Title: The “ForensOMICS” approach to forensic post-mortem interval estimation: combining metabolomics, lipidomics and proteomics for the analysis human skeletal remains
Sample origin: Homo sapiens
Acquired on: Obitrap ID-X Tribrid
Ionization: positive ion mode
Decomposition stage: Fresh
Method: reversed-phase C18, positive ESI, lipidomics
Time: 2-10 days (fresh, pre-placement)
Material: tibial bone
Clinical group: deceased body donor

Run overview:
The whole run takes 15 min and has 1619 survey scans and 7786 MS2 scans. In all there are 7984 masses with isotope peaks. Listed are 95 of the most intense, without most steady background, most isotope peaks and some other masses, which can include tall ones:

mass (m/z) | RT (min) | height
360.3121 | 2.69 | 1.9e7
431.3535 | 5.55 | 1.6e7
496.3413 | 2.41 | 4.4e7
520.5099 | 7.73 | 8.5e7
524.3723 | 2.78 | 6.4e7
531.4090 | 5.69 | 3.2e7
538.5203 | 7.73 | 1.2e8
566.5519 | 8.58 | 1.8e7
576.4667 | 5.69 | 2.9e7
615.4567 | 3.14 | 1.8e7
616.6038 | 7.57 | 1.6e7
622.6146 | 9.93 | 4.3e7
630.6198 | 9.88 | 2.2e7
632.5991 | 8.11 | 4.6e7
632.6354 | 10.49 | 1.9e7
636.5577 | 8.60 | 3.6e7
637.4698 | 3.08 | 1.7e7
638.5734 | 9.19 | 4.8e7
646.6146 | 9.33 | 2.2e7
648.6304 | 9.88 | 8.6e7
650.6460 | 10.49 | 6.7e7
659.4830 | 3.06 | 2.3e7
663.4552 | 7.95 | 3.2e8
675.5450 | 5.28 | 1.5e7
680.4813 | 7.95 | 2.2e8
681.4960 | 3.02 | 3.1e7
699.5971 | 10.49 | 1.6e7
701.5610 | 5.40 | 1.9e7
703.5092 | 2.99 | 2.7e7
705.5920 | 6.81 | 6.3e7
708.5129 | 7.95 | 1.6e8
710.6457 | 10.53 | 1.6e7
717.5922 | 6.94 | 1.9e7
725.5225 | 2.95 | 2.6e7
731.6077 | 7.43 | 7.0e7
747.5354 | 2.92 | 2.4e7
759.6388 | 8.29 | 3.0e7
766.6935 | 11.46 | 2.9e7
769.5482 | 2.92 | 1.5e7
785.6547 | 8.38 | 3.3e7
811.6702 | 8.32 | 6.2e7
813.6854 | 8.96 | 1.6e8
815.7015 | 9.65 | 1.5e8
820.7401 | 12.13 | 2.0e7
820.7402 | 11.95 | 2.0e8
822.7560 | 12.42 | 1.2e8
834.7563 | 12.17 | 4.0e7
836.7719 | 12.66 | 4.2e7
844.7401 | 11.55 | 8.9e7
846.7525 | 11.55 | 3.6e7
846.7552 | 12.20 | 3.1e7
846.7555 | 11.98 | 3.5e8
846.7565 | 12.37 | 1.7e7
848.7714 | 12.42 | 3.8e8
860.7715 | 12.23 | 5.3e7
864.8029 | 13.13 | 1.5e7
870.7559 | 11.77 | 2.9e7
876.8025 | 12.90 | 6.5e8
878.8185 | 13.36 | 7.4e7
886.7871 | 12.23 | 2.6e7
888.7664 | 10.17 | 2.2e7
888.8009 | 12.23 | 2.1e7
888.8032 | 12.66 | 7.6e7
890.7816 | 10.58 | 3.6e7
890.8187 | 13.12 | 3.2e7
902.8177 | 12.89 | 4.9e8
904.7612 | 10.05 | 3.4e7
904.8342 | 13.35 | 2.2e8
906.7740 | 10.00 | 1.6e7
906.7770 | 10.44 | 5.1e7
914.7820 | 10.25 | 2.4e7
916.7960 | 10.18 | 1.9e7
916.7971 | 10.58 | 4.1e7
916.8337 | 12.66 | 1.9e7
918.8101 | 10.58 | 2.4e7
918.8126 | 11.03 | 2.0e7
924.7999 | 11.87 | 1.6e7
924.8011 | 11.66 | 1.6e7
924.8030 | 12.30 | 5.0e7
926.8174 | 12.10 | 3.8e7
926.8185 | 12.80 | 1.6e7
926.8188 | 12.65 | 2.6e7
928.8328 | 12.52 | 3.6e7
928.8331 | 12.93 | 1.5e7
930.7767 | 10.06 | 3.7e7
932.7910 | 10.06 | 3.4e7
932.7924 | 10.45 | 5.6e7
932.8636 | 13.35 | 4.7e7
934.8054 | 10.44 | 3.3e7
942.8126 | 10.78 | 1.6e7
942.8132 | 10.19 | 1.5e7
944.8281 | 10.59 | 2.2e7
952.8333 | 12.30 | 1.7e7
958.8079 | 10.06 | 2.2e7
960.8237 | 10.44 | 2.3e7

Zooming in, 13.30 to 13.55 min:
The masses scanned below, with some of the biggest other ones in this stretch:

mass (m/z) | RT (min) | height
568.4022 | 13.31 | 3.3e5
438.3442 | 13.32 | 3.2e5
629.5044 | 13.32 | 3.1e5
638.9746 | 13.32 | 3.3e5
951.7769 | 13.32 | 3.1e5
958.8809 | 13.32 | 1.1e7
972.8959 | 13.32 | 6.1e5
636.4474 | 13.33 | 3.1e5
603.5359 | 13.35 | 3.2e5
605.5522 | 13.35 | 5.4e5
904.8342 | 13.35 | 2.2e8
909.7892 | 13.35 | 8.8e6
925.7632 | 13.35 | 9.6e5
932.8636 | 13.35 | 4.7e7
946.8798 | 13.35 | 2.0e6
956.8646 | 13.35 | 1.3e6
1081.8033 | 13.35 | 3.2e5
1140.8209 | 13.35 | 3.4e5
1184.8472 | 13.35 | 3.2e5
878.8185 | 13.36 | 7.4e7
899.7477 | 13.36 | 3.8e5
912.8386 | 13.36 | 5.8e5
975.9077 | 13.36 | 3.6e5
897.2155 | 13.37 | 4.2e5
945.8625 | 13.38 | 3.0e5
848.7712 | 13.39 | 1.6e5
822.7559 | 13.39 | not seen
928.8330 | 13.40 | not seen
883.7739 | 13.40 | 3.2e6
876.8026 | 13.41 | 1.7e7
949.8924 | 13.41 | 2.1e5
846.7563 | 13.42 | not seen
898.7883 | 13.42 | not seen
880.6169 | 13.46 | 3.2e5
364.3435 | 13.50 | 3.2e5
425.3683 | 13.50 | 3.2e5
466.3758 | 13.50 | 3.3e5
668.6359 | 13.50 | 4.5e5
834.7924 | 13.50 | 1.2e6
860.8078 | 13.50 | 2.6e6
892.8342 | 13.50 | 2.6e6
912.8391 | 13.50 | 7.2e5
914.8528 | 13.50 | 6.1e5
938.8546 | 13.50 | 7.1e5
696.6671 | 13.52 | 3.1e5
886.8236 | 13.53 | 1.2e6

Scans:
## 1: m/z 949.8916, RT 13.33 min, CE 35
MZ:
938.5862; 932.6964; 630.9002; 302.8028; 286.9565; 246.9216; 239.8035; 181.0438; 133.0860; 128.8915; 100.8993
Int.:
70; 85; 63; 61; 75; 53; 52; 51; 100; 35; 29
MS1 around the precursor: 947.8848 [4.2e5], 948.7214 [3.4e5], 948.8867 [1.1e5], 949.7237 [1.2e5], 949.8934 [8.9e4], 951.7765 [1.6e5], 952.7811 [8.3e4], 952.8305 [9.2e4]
The ion is C59H117N2O6+. This ion alone may not settle the call. Much of the strong signal is not assigned to this ion. The spectrum may be mixed.

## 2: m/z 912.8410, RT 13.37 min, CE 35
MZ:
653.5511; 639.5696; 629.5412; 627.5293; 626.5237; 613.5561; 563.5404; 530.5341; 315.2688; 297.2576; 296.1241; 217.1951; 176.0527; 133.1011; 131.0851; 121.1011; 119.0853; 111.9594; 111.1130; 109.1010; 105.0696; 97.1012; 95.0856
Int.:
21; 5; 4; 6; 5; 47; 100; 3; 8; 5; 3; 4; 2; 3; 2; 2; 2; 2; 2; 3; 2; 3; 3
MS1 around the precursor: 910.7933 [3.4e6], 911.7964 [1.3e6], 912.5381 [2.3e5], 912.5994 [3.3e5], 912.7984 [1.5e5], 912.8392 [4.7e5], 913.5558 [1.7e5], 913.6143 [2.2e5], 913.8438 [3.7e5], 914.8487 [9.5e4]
Likely formula C59H106O5 ([M+NH4]+, ion C59H110NO5+).
Peak formulas, by exact mass:
  217.1951: C16H25+
  297.2576: C22H33+
  315.2688: C22H35O+
  563.5404: C37H71O3+
  613.5561: C41H73O3+
  639.5696: C43H75O3+

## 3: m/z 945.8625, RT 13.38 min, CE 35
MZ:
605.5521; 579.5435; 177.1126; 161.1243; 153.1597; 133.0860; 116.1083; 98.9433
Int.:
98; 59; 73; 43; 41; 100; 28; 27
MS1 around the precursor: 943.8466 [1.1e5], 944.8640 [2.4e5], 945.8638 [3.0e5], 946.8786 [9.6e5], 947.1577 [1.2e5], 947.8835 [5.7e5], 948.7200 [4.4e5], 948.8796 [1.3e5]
The ion is C59H113N2O6+. This ion alone may not settle the call.
Peak formulas, by exact mass:
  605.5521: C39H73O4+

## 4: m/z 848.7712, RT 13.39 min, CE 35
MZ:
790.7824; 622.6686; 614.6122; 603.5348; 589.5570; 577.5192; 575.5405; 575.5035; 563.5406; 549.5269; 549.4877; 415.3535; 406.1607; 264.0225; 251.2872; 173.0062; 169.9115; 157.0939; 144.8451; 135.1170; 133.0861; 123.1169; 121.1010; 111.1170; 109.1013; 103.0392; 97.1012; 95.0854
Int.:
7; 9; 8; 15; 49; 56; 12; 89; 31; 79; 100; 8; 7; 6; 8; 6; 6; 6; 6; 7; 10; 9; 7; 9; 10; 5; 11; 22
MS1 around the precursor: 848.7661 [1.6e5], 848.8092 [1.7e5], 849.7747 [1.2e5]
Likely formula C53H98O6 ([M+NH4]+, ion C53H102NO6+).
Peak formulas, by exact mass:
  95.0854: C7H11+
  97.1012: C7H13+
  103.0392: C4H7O3+
  109.1013: C8H13+
  111.1170: C8H15+
  121.1010: C9H13+
  123.1169: C9H15+
  135.1170: C10H15+
  549.4877: C35H65O4+
  563.5406: C37H71O3+
  575.5035: C37H67O4+
  575.5405: C38H71O3+
  577.5192: C37H69O4+
  589.5570: C39H73O3+
  603.5348: C39H71O4+

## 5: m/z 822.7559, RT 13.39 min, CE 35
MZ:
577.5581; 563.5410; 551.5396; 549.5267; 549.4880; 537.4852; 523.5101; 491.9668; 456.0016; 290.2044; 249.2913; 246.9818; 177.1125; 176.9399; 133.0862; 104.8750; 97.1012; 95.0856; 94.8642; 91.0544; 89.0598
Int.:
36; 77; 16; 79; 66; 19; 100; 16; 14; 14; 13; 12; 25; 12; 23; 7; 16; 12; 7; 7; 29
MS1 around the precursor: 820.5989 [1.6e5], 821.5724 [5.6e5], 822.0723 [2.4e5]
Likely formula C51H96O6 ([M+NH4]+, ion C51H100NO6+).
Peak formulas, by exact mass:
  91.0544: C7H7+
  95.0856: C7H11+
  97.1012: C7H13+
  523.5101: C34H67O3+
  549.4880: C35H65O4+
  551.5396: C36H71O3+
  563.5410: C37H71O3+

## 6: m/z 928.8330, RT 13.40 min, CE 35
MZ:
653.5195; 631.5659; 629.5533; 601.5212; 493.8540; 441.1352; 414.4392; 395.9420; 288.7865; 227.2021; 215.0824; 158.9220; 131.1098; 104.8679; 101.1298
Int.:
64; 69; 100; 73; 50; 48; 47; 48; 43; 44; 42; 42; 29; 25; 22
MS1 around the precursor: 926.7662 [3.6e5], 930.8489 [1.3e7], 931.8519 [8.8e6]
[M+NH4]+ of TG 56:4, C59H106O6 (rule-based lipid annotation).
Peak formulas, by exact mass:
  601.5212: C39H69O4+
  631.5659: C41H75O4+

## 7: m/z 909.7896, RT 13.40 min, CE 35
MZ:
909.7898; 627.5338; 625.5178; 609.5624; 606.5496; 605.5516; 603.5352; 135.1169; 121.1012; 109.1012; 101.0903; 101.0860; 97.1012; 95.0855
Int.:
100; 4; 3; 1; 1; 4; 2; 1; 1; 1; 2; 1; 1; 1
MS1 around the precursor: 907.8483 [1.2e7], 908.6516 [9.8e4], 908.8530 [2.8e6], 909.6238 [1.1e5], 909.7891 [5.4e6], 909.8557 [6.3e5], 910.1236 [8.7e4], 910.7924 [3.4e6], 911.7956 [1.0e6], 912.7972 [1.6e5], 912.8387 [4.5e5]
Likely formula C57H106O6 ([M+Na]+, ion C57H106NaO6+). Class: Glycerolipids.
Peak formulas, by exact mass:
  95.0855: C7H11+
  97.1012: C7H13+
  109.1012: C8H13+
  121.1012: C9H13+
  135.1169: C10H15+
  603.5352: C39H71O4+
  605.5516: C39H73O4+
  609.5624: C42H73O2+
  625.5178: C39H70NaO4+
  909.7898: C57H106NaO6+ (precursor)

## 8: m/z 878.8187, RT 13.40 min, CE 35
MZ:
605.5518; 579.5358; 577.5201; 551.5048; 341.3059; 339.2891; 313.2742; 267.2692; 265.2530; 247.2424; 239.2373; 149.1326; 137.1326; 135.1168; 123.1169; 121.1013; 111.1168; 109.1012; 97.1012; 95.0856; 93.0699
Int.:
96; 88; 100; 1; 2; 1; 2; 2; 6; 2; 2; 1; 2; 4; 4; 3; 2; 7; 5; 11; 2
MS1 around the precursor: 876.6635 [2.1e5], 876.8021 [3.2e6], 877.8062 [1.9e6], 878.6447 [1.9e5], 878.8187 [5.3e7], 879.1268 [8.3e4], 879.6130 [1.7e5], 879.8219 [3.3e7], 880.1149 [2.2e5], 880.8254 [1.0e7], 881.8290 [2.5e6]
[M+NH4]+ of TG 52:1, C55H104O6 (rule-based lipid annotation).
Peak formulas, by exact mass:
  95.0856: C7H11+
  97.1012: C7H13+
  109.1012: C8H13+
  123.1169: C9H15+
  265.2530: C18H33O+
  577.5201: C37H69O4+
  579.5358: C37H71O4+
  605.5518: C39H73O4+

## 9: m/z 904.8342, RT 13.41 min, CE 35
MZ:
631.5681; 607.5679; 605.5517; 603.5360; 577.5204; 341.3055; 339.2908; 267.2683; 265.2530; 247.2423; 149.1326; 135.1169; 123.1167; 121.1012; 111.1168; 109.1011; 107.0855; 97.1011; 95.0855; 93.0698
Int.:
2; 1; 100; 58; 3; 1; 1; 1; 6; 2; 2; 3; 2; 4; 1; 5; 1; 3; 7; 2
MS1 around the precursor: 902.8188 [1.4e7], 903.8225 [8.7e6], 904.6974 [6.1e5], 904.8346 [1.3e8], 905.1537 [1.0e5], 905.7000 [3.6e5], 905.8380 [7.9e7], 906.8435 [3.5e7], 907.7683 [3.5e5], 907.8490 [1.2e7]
Elutes with scan 7, and together they fit one molecule, C57H106O6, as [M+Na]+ there and [M+NH4]+ here. Level 3: TG 54:2 | C57H106O6 | [M+NH4]+.
Peak formulas, by exact mass:
  95.0855: C7H11+
  109.1011: C8H13+
  265.2530: C18H33O+
  603.5360: C39H71O4+
  605.5517: C39H73O4+

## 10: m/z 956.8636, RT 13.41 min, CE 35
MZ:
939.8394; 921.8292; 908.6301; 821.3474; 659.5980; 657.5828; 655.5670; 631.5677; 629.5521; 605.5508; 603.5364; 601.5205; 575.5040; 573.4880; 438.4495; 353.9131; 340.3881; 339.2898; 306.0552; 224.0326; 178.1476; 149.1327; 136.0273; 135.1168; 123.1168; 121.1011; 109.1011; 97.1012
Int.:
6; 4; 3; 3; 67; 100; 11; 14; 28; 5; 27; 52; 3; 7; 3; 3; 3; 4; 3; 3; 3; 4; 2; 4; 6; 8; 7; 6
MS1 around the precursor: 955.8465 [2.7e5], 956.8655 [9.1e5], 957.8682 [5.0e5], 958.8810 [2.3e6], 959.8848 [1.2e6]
Likely formula C61H110O6 ([M+NH4]+, ion C61H114NO6+). Class: Glycerolipids.
Peak formulas, by exact mass:
  97.1012: C7H13+
  109.1011: C8H13+
  121.1011: C9H13+
  123.1168: C9H15+
  135.1168: C10H15+
  149.1327: C11H17+
  339.2898: C21H39O3+
  573.4880: C37H65O4+
  601.5205: C39H69O4+
  603.5364: C39H71O4+
  605.5508: C39H73O4+
  629.5521: C41H73O4+
  631.5677: C41H75O4+
  655.5670: C43H75O4+
  657.5828: C43H77O4+
  659.5980: C43H79O4+
  921.8292: C61H109O5+ loss of H2O + NH3
  939.8394: C61H111O6+ loss of NH3

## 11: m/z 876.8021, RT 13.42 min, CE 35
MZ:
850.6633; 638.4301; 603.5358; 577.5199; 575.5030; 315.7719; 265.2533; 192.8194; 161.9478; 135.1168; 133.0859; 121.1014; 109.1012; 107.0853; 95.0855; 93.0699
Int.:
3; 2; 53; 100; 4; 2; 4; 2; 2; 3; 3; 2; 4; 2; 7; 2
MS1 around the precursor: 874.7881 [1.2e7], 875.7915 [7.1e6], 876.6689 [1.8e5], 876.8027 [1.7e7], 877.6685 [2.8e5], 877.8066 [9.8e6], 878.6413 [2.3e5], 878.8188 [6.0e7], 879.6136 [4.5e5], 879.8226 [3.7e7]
Lipid: TG 52:2 (C55H102O6, [M+NH4]+).
Peak formulas, by exact mass:
  95.0855: C7H11+
  265.2533: C18H33O+
  575.5030: C37H67O4+
  577.5199: C37H69O4+
  603.5358: C39H71O4+

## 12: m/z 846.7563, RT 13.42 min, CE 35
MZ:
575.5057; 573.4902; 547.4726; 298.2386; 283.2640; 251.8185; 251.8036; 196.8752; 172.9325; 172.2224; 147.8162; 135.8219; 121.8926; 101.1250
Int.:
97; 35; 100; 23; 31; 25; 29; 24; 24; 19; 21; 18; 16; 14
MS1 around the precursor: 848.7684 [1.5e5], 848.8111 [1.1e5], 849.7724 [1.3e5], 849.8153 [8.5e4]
The ion is C53H100NO6+. Class: Glycerolipids.
Peak formulas, by exact mass:
  283.2640: C18H35O2+
  298.2386: C17H32NO3+
  547.4726: C35H63O4+
  573.4902: C37H65O4+
  575.5057: C37H67O4+

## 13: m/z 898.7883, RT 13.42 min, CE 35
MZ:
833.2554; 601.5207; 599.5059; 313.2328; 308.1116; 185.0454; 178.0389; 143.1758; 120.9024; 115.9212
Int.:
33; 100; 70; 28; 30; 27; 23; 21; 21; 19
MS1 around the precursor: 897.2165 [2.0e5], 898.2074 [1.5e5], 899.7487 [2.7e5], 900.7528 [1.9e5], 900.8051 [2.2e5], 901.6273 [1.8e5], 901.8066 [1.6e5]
Level 3: TG 54:5 | C57H100O6 | [M+NH4]+.
Peak formulas, by exact mass:
  185.0454: C8H9O5+
  599.5059: C39H67O4+
  601.5207: C39H69O4+

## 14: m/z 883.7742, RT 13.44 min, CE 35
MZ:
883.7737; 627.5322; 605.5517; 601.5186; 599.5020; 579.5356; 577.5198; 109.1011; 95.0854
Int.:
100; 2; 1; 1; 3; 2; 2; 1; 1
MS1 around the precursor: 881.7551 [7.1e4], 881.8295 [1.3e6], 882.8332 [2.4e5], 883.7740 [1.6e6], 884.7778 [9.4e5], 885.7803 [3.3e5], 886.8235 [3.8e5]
Likely formula C55H104O6 ([M+Na]+, ion C55H104NaO6+). Class: Glycerolipids.
Peak formulas, by exact mass:
  95.0854: C7H11+
  109.1011: C8H13+
  577.5198: C37H69O4+
  579.5356: C37H71O4+
  599.5020: C37H68NaO4+
  605.5517: C39H73O4+
  627.5322: C39H72NaO4+
  883.7737: C55H104NaO6+ (precursor)

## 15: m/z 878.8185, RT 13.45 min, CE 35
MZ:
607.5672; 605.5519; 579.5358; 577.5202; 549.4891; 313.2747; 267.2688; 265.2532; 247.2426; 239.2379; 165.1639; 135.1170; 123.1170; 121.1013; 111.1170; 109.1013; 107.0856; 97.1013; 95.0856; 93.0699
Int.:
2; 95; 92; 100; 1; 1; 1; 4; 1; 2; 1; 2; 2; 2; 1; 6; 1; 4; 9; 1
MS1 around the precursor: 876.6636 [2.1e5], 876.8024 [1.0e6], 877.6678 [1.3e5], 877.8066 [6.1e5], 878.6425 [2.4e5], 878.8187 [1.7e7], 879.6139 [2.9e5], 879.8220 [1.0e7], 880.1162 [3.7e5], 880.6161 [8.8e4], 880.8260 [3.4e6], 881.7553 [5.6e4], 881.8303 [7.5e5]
Level 3: TG 52:1 | C55H104O6 | [M+NH4]+.
Peak formulas, by exact mass:
  95.0856: C7H11+
  109.1013: C8H13+
  577.5202: C37H69O4+
  579.5358: C37H71O4+
  605.5519: C39H73O4+

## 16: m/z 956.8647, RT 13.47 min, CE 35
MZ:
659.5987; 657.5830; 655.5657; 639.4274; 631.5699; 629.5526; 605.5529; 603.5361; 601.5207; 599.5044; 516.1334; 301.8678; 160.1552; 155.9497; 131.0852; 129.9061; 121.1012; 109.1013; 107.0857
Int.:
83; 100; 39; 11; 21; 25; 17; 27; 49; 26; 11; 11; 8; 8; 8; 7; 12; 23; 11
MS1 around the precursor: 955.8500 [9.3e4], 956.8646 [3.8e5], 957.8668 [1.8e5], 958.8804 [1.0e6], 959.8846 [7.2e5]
Lipid: TG 58:4 (C61H110O6, [M+NH4]+).
Peak formulas, by exact mass:
  107.0857: C8H11+
  109.1013: C8H13+
  121.1012: C9H13+
  131.0852: C10H11+
  599.5044: C39H67O4+
  601.5207: C39H69O4+
  603.5361: C39H71O4+
  605.5529: C39H73O4+
  629.5526: C41H73O4+
  655.5657: C43H75O4+
  657.5830: C43H77O4+
  659.5987: C43H79O4+

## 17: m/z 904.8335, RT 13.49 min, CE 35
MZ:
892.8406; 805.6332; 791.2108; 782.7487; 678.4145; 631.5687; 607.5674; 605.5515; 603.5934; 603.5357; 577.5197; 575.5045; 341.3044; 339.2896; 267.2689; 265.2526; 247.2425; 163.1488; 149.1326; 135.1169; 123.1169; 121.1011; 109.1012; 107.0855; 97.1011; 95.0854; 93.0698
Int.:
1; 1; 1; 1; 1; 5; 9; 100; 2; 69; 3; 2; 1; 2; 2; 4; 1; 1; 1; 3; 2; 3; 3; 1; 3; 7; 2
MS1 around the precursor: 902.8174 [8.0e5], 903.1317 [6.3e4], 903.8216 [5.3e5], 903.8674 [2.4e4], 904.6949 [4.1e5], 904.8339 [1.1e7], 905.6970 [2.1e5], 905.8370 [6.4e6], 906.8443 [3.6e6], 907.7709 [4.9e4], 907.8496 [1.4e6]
Comes out with scan 7, and the two masses fit one molecule, C57H106O6, as [M+Na]+ there and [M+NH4]+ here. Level 3: TG 54:2 | C57H106O6 | [M+NH4]+.
Peak formulas, by exact mass:
  95.0854: C7H11+
  603.5357: C39H71O4+
  605.5515: C39H73O4+
  607.5674: C39H75O4+
  631.5687: C41H75O4+

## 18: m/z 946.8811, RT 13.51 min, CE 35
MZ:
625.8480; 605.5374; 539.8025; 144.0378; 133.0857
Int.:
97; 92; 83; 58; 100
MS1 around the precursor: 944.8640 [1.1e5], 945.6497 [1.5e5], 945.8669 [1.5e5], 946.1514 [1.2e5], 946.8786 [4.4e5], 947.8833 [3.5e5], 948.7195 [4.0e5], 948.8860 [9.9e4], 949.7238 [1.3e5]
Best ion formula, uncertain: C60H116NO6+.

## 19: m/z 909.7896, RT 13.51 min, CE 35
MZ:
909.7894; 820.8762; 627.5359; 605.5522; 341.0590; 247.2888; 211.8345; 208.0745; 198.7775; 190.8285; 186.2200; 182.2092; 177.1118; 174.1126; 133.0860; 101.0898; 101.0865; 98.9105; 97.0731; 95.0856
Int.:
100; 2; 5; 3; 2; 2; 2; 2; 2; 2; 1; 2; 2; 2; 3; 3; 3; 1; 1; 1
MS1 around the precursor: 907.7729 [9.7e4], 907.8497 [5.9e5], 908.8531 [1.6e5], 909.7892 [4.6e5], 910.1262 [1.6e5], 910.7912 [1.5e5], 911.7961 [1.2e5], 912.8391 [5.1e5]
Elutes with scan 9, and together they fit one molecule, C57H106O6, as [M+NH4]+ there and [M+Na]+ here. That would make the ion C57H106NaO6+.

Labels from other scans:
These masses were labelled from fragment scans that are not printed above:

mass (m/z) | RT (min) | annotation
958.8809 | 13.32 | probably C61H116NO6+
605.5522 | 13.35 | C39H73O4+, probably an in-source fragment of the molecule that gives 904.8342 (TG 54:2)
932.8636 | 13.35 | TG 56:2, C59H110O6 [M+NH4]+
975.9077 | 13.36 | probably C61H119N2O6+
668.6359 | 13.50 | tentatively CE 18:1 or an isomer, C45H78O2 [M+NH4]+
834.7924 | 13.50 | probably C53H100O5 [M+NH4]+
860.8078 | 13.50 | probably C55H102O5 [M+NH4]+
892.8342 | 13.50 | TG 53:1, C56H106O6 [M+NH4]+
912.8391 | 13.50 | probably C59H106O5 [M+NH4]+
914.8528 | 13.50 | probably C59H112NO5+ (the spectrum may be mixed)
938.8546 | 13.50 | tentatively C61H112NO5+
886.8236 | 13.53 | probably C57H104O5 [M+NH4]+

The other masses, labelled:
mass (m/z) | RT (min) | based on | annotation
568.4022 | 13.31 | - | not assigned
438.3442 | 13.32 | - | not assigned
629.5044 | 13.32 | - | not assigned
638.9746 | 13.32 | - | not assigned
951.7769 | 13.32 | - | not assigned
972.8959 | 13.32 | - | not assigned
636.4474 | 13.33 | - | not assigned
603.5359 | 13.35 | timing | probably an in-source fragment of the molecule that gives 904.8342 (TG 54:2)
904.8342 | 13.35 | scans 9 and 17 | TG 54:2, C57H106O6 [M+NH4]+
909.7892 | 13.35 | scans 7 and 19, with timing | probably [M+Na]+ of the molecule that gives 904.8342 (TG 54:2)
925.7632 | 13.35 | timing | probably [M+K]+ of the molecule that gives 904.8342 (TG 54:2)
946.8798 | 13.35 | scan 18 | tentatively C60H116NO6+
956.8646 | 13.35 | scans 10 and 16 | TG 58:4, C61H110O6 [M+NH4]+
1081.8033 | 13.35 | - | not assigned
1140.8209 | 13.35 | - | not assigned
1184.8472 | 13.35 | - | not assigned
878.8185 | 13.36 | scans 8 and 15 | TG 52:1, C55H104O6 [M+NH4]+
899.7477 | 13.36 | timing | probably [M+K]+ of the molecule that gives 878.8185 (TG 52:1)
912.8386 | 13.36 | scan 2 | probably C59H106O5 [M+NH4]+
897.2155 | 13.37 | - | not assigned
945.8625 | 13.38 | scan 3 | probably C59H113N2O6+
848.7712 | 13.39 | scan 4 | probably C53H98O6 [M+NH4]+
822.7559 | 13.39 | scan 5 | probably C51H96O6 [M+NH4]+ (not in the survey scan, so doubtful)
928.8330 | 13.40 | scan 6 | TG 56:4, C59H106O6 [M+NH4]+ (not in the survey scan, so doubtful)
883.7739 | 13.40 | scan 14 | probably C55H104O6 [M+Na]+
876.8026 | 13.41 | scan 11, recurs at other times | TG 52:2, C55H102O6 [M+NH4]+ (perhaps background, or a peak's tail)
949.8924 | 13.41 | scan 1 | probably C59H117N2O6+ (the spectrum may be mixed)
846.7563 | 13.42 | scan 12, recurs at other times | C53H100NO6+ (not in the survey scan, so doubtful) (perhaps background, or a peak's tail)
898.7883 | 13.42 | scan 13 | TG 54:5, C57H100O6 [M+NH4]+ (not in the survey scan, so doubtful)
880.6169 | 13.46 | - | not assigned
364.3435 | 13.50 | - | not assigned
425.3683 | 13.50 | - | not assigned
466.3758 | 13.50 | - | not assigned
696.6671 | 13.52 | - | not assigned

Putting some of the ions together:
- At 13.35 min, 5 masses probably come from one molecule, TG 54:2 (C57H106O6): 904.8342 [M+NH4]+, 909.7892 [M+Na]+, 925.7632 [M+K]+, 603.5359 fragment and 605.5522 fragment.
- At 13.36 min, 2 masses probably come from one molecule, TG 52:1 (C55H104O6): 878.8185 [M+NH4]+ and 899.7477 [M+K]+.